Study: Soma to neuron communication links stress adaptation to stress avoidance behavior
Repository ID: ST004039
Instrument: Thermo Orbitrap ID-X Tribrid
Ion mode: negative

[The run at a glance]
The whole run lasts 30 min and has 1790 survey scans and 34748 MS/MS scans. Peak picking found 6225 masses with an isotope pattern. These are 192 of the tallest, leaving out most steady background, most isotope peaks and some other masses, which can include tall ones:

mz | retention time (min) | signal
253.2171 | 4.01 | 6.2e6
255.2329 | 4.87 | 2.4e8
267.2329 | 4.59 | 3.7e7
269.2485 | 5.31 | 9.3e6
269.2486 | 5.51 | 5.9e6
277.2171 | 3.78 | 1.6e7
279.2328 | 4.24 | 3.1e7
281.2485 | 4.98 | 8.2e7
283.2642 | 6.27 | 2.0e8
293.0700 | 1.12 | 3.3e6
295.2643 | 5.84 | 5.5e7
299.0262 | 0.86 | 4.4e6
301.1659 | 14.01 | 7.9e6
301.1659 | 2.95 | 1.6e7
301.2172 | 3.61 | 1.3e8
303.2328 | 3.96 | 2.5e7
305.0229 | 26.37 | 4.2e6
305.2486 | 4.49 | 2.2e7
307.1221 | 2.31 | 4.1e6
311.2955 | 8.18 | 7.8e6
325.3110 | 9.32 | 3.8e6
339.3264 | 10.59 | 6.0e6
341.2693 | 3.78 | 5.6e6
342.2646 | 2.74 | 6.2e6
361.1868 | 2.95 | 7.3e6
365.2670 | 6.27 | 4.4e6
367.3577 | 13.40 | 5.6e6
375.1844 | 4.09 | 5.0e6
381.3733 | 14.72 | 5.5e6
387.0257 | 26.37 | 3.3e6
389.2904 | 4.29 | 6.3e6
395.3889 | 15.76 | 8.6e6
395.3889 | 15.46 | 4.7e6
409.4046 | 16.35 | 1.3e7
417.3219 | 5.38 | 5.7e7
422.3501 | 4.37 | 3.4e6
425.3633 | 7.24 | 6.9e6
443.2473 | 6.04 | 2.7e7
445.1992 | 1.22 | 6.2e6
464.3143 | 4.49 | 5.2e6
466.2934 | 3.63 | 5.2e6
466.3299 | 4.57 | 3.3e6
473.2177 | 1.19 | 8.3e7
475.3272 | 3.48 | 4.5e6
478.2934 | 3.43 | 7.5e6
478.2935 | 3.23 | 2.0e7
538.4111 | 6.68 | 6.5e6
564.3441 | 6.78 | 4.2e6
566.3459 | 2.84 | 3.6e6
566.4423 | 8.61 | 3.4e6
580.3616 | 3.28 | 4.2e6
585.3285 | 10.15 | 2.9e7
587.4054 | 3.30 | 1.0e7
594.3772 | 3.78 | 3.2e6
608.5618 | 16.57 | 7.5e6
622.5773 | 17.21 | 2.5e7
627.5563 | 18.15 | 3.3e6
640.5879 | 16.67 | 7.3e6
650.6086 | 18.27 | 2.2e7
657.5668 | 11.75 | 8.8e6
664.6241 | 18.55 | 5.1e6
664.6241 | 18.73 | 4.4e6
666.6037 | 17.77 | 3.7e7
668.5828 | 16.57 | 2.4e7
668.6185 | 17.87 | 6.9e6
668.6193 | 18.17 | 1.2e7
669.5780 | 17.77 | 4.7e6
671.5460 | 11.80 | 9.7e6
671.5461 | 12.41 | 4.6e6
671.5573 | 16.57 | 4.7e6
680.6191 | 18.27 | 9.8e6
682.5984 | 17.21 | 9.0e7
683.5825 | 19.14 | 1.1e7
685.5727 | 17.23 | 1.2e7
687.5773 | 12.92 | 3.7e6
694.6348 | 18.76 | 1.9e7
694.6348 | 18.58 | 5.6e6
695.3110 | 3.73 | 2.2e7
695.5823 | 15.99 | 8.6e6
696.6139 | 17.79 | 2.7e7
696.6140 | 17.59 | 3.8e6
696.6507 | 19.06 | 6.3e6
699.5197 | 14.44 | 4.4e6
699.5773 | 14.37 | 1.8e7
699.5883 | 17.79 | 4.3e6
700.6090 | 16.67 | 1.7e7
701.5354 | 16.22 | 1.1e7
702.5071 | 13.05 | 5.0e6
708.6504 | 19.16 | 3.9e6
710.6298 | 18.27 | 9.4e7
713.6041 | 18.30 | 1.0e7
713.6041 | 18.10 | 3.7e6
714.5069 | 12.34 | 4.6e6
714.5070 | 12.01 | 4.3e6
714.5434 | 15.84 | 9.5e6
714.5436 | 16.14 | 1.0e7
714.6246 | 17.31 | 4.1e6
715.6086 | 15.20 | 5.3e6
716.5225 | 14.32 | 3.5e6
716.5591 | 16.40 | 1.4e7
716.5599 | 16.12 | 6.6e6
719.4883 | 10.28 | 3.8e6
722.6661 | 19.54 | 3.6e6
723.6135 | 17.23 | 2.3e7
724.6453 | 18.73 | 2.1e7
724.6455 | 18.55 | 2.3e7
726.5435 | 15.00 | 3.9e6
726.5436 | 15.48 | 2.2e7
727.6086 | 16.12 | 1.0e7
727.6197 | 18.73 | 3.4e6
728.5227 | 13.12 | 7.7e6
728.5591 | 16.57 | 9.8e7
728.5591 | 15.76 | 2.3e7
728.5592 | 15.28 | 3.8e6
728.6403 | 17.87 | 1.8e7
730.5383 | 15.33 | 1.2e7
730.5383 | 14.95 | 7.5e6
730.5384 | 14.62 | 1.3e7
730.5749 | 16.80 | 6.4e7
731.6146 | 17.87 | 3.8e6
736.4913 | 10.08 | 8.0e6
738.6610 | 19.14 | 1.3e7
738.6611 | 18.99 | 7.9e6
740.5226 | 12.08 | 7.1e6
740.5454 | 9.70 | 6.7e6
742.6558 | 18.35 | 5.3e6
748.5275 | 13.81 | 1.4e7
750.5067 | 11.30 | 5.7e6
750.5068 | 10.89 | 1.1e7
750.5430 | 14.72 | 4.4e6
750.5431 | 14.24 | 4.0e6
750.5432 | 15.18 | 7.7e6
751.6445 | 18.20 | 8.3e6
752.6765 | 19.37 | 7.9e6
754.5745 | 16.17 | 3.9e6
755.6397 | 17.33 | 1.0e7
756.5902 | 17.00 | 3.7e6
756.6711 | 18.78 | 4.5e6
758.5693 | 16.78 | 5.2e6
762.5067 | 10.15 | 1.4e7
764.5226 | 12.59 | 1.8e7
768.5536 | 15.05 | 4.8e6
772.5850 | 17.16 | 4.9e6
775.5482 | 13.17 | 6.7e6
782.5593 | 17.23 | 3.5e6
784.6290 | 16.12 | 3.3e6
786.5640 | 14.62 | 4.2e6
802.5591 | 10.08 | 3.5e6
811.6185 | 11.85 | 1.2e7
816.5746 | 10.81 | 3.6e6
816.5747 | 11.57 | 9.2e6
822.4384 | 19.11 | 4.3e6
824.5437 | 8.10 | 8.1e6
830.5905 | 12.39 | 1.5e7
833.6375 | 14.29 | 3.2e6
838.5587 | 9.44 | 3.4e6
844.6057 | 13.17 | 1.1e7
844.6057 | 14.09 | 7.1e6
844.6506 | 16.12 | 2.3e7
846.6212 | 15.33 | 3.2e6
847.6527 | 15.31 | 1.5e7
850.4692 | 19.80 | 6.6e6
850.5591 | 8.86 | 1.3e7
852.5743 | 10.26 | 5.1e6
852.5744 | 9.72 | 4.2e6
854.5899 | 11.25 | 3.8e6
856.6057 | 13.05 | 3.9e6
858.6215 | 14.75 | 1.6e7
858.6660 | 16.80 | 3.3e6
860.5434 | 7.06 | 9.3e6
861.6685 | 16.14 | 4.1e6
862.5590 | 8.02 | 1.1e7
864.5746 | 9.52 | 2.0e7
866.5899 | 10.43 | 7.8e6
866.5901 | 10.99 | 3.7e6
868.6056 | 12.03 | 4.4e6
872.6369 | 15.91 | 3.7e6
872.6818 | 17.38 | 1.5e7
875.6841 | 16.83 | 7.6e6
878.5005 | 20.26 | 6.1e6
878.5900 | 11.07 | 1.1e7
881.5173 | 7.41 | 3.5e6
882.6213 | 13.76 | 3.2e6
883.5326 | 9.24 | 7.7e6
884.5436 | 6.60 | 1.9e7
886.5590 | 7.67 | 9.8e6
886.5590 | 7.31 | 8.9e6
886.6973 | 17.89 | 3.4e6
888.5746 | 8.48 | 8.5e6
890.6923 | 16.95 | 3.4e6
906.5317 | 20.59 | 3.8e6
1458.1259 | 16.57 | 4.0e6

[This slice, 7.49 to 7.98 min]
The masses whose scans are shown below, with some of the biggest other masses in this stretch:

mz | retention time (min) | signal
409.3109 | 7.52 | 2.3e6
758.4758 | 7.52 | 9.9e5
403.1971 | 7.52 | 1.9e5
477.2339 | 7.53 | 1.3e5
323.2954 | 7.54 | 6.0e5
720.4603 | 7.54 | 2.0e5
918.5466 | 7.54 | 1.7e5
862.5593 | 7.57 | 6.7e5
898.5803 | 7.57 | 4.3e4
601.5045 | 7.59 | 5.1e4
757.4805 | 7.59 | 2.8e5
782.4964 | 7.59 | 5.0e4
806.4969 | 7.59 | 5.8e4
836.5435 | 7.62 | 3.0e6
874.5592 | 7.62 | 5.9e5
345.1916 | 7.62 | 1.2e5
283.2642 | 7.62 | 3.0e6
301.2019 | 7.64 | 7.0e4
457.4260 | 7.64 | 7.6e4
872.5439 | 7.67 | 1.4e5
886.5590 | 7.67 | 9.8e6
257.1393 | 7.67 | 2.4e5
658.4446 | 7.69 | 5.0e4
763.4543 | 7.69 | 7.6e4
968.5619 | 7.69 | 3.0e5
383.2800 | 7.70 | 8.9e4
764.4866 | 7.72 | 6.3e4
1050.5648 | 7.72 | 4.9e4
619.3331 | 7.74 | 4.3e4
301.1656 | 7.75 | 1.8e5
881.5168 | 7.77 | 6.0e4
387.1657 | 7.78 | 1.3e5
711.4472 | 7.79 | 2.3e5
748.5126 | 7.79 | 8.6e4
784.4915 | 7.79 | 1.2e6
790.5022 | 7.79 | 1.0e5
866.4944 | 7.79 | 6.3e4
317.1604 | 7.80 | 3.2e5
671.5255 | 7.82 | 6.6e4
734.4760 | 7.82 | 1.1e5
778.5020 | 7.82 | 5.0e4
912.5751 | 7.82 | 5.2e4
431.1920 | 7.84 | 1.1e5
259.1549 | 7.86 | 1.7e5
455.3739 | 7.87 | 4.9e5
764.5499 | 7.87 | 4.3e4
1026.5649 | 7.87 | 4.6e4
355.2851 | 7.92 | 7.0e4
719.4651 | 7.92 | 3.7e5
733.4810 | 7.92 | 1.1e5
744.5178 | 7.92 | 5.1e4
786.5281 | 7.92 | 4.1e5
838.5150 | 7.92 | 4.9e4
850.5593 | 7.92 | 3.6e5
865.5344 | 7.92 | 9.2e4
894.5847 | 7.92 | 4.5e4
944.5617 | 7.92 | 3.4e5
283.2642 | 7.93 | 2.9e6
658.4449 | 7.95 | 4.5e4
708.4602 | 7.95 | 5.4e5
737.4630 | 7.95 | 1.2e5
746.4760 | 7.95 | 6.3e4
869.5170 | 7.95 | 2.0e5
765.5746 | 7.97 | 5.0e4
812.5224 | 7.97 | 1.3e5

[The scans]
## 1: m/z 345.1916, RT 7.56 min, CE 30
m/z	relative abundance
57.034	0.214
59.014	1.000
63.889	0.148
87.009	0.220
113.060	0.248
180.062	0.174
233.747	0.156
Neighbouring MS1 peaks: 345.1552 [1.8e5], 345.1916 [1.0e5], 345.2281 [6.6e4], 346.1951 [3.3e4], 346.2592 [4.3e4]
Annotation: The ion is C17H29O7-.
Annotated peaks:
- 57.034 C3H5O-
- 59.014 C2H3O2-
- 87.009 C3H3O3-
- 113.060 C6H9O2-

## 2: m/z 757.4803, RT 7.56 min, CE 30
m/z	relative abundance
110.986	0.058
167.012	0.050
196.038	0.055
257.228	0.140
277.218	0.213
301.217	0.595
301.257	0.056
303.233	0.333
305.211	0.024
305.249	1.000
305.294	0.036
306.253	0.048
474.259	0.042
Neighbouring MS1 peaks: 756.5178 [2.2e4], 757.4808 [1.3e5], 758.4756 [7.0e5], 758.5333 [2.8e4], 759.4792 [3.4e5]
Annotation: Ion C44H70O8P-, likely [M-H]- of C44H71O8P; structure open. Likely class: Glycerophospholipids.
Candidates for C44H71O8P [M-H]-, with the chance of each:
- CCC=CCC=CCC=CCC=CCC=CCCCC(=O)OC(COC(=O)CCCC=CCC=CCC=CCCCCCCCC)COP(=O)(O)OC (in silico) 14%
- other 86%
Annotated peaks:
- 110.986 CH4O4P-
- 167.012 C4H8O5P-
- 257.228 C19H29-
- 277.218 C18H29O2-
- 301.217 C20H29O2-
- 303.233 C20H31O2-
- 305.249 C20H33O2-

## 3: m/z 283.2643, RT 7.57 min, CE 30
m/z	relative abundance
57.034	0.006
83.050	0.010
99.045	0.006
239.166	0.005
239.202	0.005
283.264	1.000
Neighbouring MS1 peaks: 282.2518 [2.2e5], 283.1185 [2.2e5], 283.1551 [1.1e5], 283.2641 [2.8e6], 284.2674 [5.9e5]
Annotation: The ion is C18H35O2-. Likely class: Fatty Acyls. Possibly formed in the source.
Annotated peaks:
- 57.034 C3H5O-
- 83.050 C5H7O-
- 99.045 C5H7O2- (loss of C13H28)
- 239.202 C15H27O2- (loss of C3H8)
- 283.264 C18H35O2- precursor

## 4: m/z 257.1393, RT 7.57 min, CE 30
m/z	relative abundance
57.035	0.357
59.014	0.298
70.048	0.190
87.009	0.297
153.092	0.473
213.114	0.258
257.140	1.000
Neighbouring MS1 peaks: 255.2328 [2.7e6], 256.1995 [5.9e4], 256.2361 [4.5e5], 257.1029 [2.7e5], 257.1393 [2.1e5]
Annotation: The ion is C13H21O5-.
Annotated peaks:
- 57.035 C3H5O-
- 59.014 C2H3O2- (loss of C11H18O3)
- 87.009 C3H3O3- (loss of C10H18O2)
- 153.092 C9H13O2- (loss of C4H8O3)
- 257.140 C13H21O5- precursor

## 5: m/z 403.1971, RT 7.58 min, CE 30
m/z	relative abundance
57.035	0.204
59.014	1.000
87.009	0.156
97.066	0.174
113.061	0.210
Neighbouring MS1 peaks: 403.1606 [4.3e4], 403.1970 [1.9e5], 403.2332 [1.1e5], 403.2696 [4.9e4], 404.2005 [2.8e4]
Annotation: The ion is C19H31O9-.
Annotated peaks:
- 57.035 C3H5O-
- 59.014 C2H3O2-
- 87.009 C3H3O3-
- 97.066 C6H9O-
- 113.061 C6H9O2-

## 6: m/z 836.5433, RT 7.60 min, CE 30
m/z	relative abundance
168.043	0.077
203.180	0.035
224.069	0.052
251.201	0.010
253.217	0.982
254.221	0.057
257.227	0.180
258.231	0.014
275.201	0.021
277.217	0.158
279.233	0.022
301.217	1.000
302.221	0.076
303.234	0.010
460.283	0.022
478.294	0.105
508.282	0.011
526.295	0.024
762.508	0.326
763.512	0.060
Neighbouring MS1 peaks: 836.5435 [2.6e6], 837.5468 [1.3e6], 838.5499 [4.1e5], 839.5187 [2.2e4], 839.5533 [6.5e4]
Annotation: Fragments are those of a phosphatidylcholine. Mass fits PC 16:1_20:5, C44H76NO8P, as [M+CH3COO]-.
Annotated peaks:
- 168.043 C4H11NO4P-
- 224.069 C7H15NO5P-
- 253.217 C16H29O2-
- 257.227 C19H29-
- 277.217 C18H29O2-
- 301.217 C20H29O2-
- 478.294 C23H45NO7P-
- 762.508 C43H73NO8P- (loss of C3H6O2)

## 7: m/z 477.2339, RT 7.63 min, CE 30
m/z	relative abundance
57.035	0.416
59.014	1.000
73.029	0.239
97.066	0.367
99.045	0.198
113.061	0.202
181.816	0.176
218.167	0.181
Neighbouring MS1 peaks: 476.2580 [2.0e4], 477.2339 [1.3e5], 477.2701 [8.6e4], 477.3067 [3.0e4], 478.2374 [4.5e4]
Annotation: Ion formula probably C22H37O11-.
Annotated peaks:
- 57.035 C3H5O-
- 59.014 C2H3O2-
- 73.029 C3H5O2-
- 97.066 C6H9O-
- 99.045 C5H7O2-
- 113.061 C6H9O2-
- 218.167 C15H22O-•

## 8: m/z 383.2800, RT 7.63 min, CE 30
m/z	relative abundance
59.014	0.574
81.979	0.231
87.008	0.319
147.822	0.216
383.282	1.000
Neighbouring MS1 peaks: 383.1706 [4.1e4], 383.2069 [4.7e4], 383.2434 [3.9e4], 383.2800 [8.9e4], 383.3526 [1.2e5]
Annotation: The ion is C22H39O5-.
Annotated peaks:
- 59.014 C2H3O2-
- 87.008 C3H3O3-
- 383.282 C22H39O5- precursor

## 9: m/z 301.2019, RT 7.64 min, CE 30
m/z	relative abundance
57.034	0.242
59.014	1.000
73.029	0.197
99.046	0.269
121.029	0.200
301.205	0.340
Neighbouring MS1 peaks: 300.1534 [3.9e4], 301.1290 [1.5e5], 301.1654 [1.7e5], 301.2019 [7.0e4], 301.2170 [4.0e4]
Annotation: Ion formula probably C16H29O5-. The spectrum may be mixed.
Annotated peaks:
- 57.034 C3H5O-
- 59.014 C2H3O2-
- 73.029 C3H5O2-
- 99.046 C5H7O2-
- 121.029 C7H5O2-
- 301.205 C16H29O5- precursor

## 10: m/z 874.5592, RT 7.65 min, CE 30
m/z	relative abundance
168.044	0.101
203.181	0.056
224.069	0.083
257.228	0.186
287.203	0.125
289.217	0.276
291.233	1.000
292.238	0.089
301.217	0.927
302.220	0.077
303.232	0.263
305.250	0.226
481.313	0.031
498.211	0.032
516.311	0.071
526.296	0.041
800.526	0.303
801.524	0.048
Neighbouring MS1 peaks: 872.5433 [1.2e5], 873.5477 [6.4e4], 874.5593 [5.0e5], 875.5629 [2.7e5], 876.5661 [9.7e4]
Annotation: Lipid: PC 19:3_20:5 (C47H78NO8P, [M+CH3COO]-).
Annotated peaks:
- 168.044 C4H11NO4P-
- 203.181 C15H23-
- 224.069 C7H15NO5P-
- 257.228 C19H29-
- 289.217 C19H29O2-
- 291.233 C19H31O2-
- 301.217 C20H29O2-
- 303.232 C20H31O2-

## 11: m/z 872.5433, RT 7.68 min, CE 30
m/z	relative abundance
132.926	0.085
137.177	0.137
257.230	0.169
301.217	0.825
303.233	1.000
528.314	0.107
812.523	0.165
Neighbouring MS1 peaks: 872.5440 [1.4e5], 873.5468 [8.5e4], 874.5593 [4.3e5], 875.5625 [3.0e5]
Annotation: Lipid: PC 20:4_20:5 (C48H78NO8P, [M+HCOO]-).
Annotated peaks:
- 301.217 C20H29O2-
- 303.233 C20H31O2-
- 812.523 C47H75NO8P- (loss of C2H4O2)

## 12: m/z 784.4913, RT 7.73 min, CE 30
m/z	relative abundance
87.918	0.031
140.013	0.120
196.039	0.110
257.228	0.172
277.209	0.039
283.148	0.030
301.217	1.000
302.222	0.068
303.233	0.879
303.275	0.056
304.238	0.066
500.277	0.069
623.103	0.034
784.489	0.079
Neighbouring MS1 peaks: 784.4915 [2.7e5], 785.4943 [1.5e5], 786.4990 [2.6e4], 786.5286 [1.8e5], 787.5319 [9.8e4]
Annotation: The fragments point to phosphatidylethanolamine: PE 20:4_20:5, C45H72NO8P, [M-H]-. Double-bond positions are not determined.
Annotated peaks:
- 140.013 C2H7NO4P-
- 257.228 C19H29-
- 301.217 C20H29O2-
- 303.233 C20H31O2-
- 500.277 C25H43NO7P-
- 784.489 C45H71NO8P- precursor

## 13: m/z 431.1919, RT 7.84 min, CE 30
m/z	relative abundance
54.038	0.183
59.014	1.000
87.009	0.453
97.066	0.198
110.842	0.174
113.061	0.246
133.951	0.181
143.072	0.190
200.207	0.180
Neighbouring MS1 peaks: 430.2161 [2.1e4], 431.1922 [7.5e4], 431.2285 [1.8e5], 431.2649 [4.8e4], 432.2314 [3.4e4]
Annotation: The ion is C20H31O10-.
Annotated peaks:
- 59.014 C2H3O2-
- 87.009 C3H3O3-
- 97.066 C6H9O-
- 113.061 C6H9O2-
- 143.072 C7H11O3-

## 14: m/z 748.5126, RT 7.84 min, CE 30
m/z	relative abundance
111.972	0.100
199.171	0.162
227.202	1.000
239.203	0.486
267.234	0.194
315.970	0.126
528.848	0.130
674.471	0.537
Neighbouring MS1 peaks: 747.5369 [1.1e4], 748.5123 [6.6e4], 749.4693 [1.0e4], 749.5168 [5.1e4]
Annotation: The ion is C39H75NO10P-. Likely class: Glycerophospholipids.
Annotated peaks:
- 199.171 C12H23O2-
- 227.202 C14H27O2-
- 267.234 C17H31O2-

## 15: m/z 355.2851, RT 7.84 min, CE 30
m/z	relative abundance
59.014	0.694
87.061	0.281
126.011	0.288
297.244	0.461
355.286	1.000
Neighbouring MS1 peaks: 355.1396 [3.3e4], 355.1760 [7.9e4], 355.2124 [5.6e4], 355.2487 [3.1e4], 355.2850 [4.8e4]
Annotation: The ion is C21H39O4-.
Annotated peaks:
- 59.014 C2H3O2-
- 297.244 C18H33O3- (loss of C3H6O)
- 355.286 C21H39O4- precursor

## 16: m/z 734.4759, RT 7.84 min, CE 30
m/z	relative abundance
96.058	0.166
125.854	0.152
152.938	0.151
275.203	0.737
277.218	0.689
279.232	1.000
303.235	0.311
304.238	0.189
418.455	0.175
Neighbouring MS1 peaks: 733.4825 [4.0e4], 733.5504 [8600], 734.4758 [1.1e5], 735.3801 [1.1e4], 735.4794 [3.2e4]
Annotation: Ion C41H69NO8P-, likely [M-H]- of C41H70NO8P; structure open. Likely class: Glycerophospholipids.
Annotated peaks:
- 279.232 C18H31O2-

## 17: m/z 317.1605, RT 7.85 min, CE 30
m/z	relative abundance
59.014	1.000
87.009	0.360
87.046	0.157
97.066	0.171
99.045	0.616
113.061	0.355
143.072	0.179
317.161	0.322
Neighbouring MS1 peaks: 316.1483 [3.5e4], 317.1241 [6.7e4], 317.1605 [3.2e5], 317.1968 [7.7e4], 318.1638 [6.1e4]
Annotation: The ion is C15H25O7-.
Annotated peaks:
- 59.014 C2H3O2-
- 87.009 C3H3O3-
- 87.046 C4H7O2-
- 97.066 C6H9O-
- 99.045 C5H7O2-
- 113.061 C6H9O2-
- 317.161 C15H25O7- precursor

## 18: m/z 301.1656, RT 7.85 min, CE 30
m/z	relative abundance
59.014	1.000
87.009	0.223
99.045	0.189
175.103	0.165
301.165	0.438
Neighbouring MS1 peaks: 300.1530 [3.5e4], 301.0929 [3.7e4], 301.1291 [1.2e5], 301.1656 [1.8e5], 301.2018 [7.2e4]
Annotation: The ion is C15H25O6-.
Annotated peaks:
- 59.014 C2H3O2-
- 87.009 C3H3O3-
- 99.045 C5H7O2-
- 301.165 C15H25O6- precursor

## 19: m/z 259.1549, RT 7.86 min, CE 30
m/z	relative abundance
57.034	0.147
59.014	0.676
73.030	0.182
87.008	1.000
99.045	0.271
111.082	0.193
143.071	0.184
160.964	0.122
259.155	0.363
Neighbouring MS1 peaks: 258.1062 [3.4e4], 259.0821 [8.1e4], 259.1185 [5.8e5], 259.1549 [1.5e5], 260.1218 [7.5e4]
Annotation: The ion is C13H23O5-.
Annotated peaks:
- 57.034 C3H5O-
- 59.014 C2H3O2-
- 73.030 C3H5O2- (loss of C10H18O3)
- 87.008 C3H3O3- (loss of C10H20O2)
- 99.045 C5H7O2- (loss of C8H16O3)
- 111.082 C7H11O- (loss of C6H12O4)
- 143.071 C7H11O3- (loss of C6H12O2)
- 259.155 C13H23O5- precursor

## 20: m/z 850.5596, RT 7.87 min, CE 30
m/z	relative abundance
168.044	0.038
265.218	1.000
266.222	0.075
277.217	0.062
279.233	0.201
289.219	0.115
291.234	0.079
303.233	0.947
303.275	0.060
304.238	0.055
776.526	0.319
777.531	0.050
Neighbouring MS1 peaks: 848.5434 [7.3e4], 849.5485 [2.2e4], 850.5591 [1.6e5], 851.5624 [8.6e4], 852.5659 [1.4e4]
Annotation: Fragments are those of a phosphatidylcholine. Mass fits PC 17:2_20:4, C45H78NO8P, as [M+CH3COO]-.
Annotated peaks:
- 265.218 C17H29O2-
- 277.217 C18H29O2-
- 279.233 C18H31O2-
- 291.234 C19H31O2-
- 303.233 C20H31O2-

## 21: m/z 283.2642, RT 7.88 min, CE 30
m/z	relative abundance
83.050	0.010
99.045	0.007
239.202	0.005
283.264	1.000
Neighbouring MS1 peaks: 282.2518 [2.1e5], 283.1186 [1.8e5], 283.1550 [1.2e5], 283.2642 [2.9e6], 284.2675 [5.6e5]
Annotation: The ion is C18H35O2-. Possibly formed in the source.
Annotated peaks:
- 83.050 C5H7O-
- 99.045 C5H7O2- (loss of C13H28)
- 239.202 C15H27O2- (loss of C3H8)
- 283.264 C18H35O2- precursor

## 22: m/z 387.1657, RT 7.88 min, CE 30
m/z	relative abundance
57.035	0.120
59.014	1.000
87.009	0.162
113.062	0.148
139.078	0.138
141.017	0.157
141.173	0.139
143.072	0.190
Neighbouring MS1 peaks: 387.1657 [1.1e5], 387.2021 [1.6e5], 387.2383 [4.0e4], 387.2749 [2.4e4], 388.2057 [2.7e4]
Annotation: The ion is C18H27O9-.
Annotated peaks:
- 57.035 C3H5O-
- 59.014 C2H3O2-
- 87.009 C3H3O3-
- 113.062 C6H9O2-
- 143.072 C7H11O3-

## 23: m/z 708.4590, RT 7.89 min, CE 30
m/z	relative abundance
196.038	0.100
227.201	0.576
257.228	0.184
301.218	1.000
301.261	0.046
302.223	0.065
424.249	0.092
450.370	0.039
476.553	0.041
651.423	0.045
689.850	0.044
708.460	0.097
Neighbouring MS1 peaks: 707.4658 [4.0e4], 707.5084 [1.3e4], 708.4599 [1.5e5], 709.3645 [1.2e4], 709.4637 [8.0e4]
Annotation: phosphatidylethanolamine; PE 14:0_20:5; C39H68NO8P; [M-H]-.
Annotated peaks:
- 196.038 C5H11NO5P-
- 227.201 C14H27O2-
- 257.228 C19H29-
- 301.218 C20H29O2-
- 708.460 C39H67NO8P- precursor

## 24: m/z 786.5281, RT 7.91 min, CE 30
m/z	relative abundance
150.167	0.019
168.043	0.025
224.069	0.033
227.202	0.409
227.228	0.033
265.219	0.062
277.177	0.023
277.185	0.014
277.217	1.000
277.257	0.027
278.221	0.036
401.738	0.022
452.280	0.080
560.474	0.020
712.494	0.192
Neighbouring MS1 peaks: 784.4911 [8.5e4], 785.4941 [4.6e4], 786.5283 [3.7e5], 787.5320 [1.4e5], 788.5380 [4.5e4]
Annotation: phosphatidylcholine; PC 14:0_18:3; C40H74NO8P; [M+CH3COO]-.
Annotated peaks:
- 227.202 C14H27O2-
- 277.217 C18H29O2-

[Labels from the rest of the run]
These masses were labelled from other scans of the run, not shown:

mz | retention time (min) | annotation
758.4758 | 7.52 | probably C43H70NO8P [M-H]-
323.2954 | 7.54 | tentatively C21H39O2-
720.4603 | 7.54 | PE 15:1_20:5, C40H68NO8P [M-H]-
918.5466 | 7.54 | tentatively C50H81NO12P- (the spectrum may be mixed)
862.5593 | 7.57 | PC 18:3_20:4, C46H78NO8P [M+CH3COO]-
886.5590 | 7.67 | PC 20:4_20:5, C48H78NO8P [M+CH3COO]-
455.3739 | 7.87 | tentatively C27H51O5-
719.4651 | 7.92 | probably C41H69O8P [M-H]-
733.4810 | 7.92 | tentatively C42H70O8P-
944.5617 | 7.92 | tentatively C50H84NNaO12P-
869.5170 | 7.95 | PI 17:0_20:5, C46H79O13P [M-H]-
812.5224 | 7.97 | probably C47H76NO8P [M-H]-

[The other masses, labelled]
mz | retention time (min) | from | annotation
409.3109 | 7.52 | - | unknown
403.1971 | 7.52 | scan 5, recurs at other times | C19H31O9- (perhaps background, or a peak's tail)
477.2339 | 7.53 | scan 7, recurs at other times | tentatively C22H37O11- (perhaps background, or a peak's tail)
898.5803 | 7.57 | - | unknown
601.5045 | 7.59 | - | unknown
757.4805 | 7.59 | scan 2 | probably C44H71O8P [M-H]-
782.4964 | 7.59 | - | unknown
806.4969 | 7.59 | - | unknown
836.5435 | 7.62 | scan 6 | PC 16:1_20:5, C44H76NO8P [M+CH3COO]-
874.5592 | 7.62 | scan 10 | PC 19:3_20:5, C47H78NO8P [M+CH3COO]-
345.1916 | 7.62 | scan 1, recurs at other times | C17H29O7- (perhaps background, or a peak's tail)
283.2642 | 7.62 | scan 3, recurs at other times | C18H35O2- (perhaps background, or a peak's tail)
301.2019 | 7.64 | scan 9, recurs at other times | tentatively C16H29O5- (the spectrum may be mixed) (perhaps background, or a peak's tail)
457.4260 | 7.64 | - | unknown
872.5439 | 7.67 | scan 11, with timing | probably [M+HCOO]- of the molecule that gives 886.5590 (PC 20:4_20:5)
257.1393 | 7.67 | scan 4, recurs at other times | C13H21O5- (perhaps background, or a peak's tail)
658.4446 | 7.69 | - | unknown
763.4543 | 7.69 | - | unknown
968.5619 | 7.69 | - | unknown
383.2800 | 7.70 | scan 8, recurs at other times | C22H39O5- (perhaps background, or a peak's tail)
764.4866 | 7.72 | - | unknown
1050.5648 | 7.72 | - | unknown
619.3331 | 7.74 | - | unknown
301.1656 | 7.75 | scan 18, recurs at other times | C15H25O6- (perhaps background, or a peak's tail)
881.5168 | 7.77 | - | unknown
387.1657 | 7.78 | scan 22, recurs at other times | C18H27O9- (perhaps background, or a peak's tail)
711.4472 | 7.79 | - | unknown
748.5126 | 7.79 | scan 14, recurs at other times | C39H75NO10P- (perhaps background, or a peak's tail)
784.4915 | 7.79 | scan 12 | PE 20:4_20:5, C45H72NO8P [M-H]-
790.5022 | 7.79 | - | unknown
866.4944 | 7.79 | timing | probably [M-H+CH3COONa]- of the molecule that gives 784.4915 (PE 20:4_20:5)
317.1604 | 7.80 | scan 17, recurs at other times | C15H25O7- (perhaps background, or a peak's tail)
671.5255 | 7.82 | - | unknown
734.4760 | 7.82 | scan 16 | probably C41H70NO8P [M-H]-
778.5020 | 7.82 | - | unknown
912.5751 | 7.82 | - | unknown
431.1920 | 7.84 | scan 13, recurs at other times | C20H31O10- (perhaps background, or a peak's tail)
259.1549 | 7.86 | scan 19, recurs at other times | C13H23O5- (perhaps background, or a peak's tail)
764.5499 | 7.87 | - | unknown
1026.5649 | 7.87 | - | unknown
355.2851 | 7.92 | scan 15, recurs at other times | C21H39O4- (perhaps background, or a peak's tail)
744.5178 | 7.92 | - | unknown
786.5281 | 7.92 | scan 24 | PC 14:0_18:3, C40H74NO8P [M+CH3COO]-
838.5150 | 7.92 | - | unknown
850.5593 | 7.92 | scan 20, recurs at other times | PC 17:2_20:4, C45H78NO8P [M+CH3COO]- (perhaps background, or a peak's tail)
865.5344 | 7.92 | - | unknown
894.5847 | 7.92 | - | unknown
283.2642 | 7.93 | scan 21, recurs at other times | C18H35O2- (perhaps background, or a peak's tail)
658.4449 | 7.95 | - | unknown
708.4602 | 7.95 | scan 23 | PE 14:0_20:5, C39H68NO8P [M-H]-
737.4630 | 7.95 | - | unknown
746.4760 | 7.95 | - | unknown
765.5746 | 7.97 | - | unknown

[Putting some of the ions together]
- At 7.67 min, 2 masses probably come from one molecule, PC 20:4_20:5 (C48H78NO8P): 886.5590 [M+CH3COO]- and 872.5439 [M+HCOO]-.
- At 7.79 min, 2 masses probably come from one molecule, PE 20:4_20:5 (C45H72NO8P): 784.4915 [M-H]- and 866.4944 [M-H+CH3COONa]-.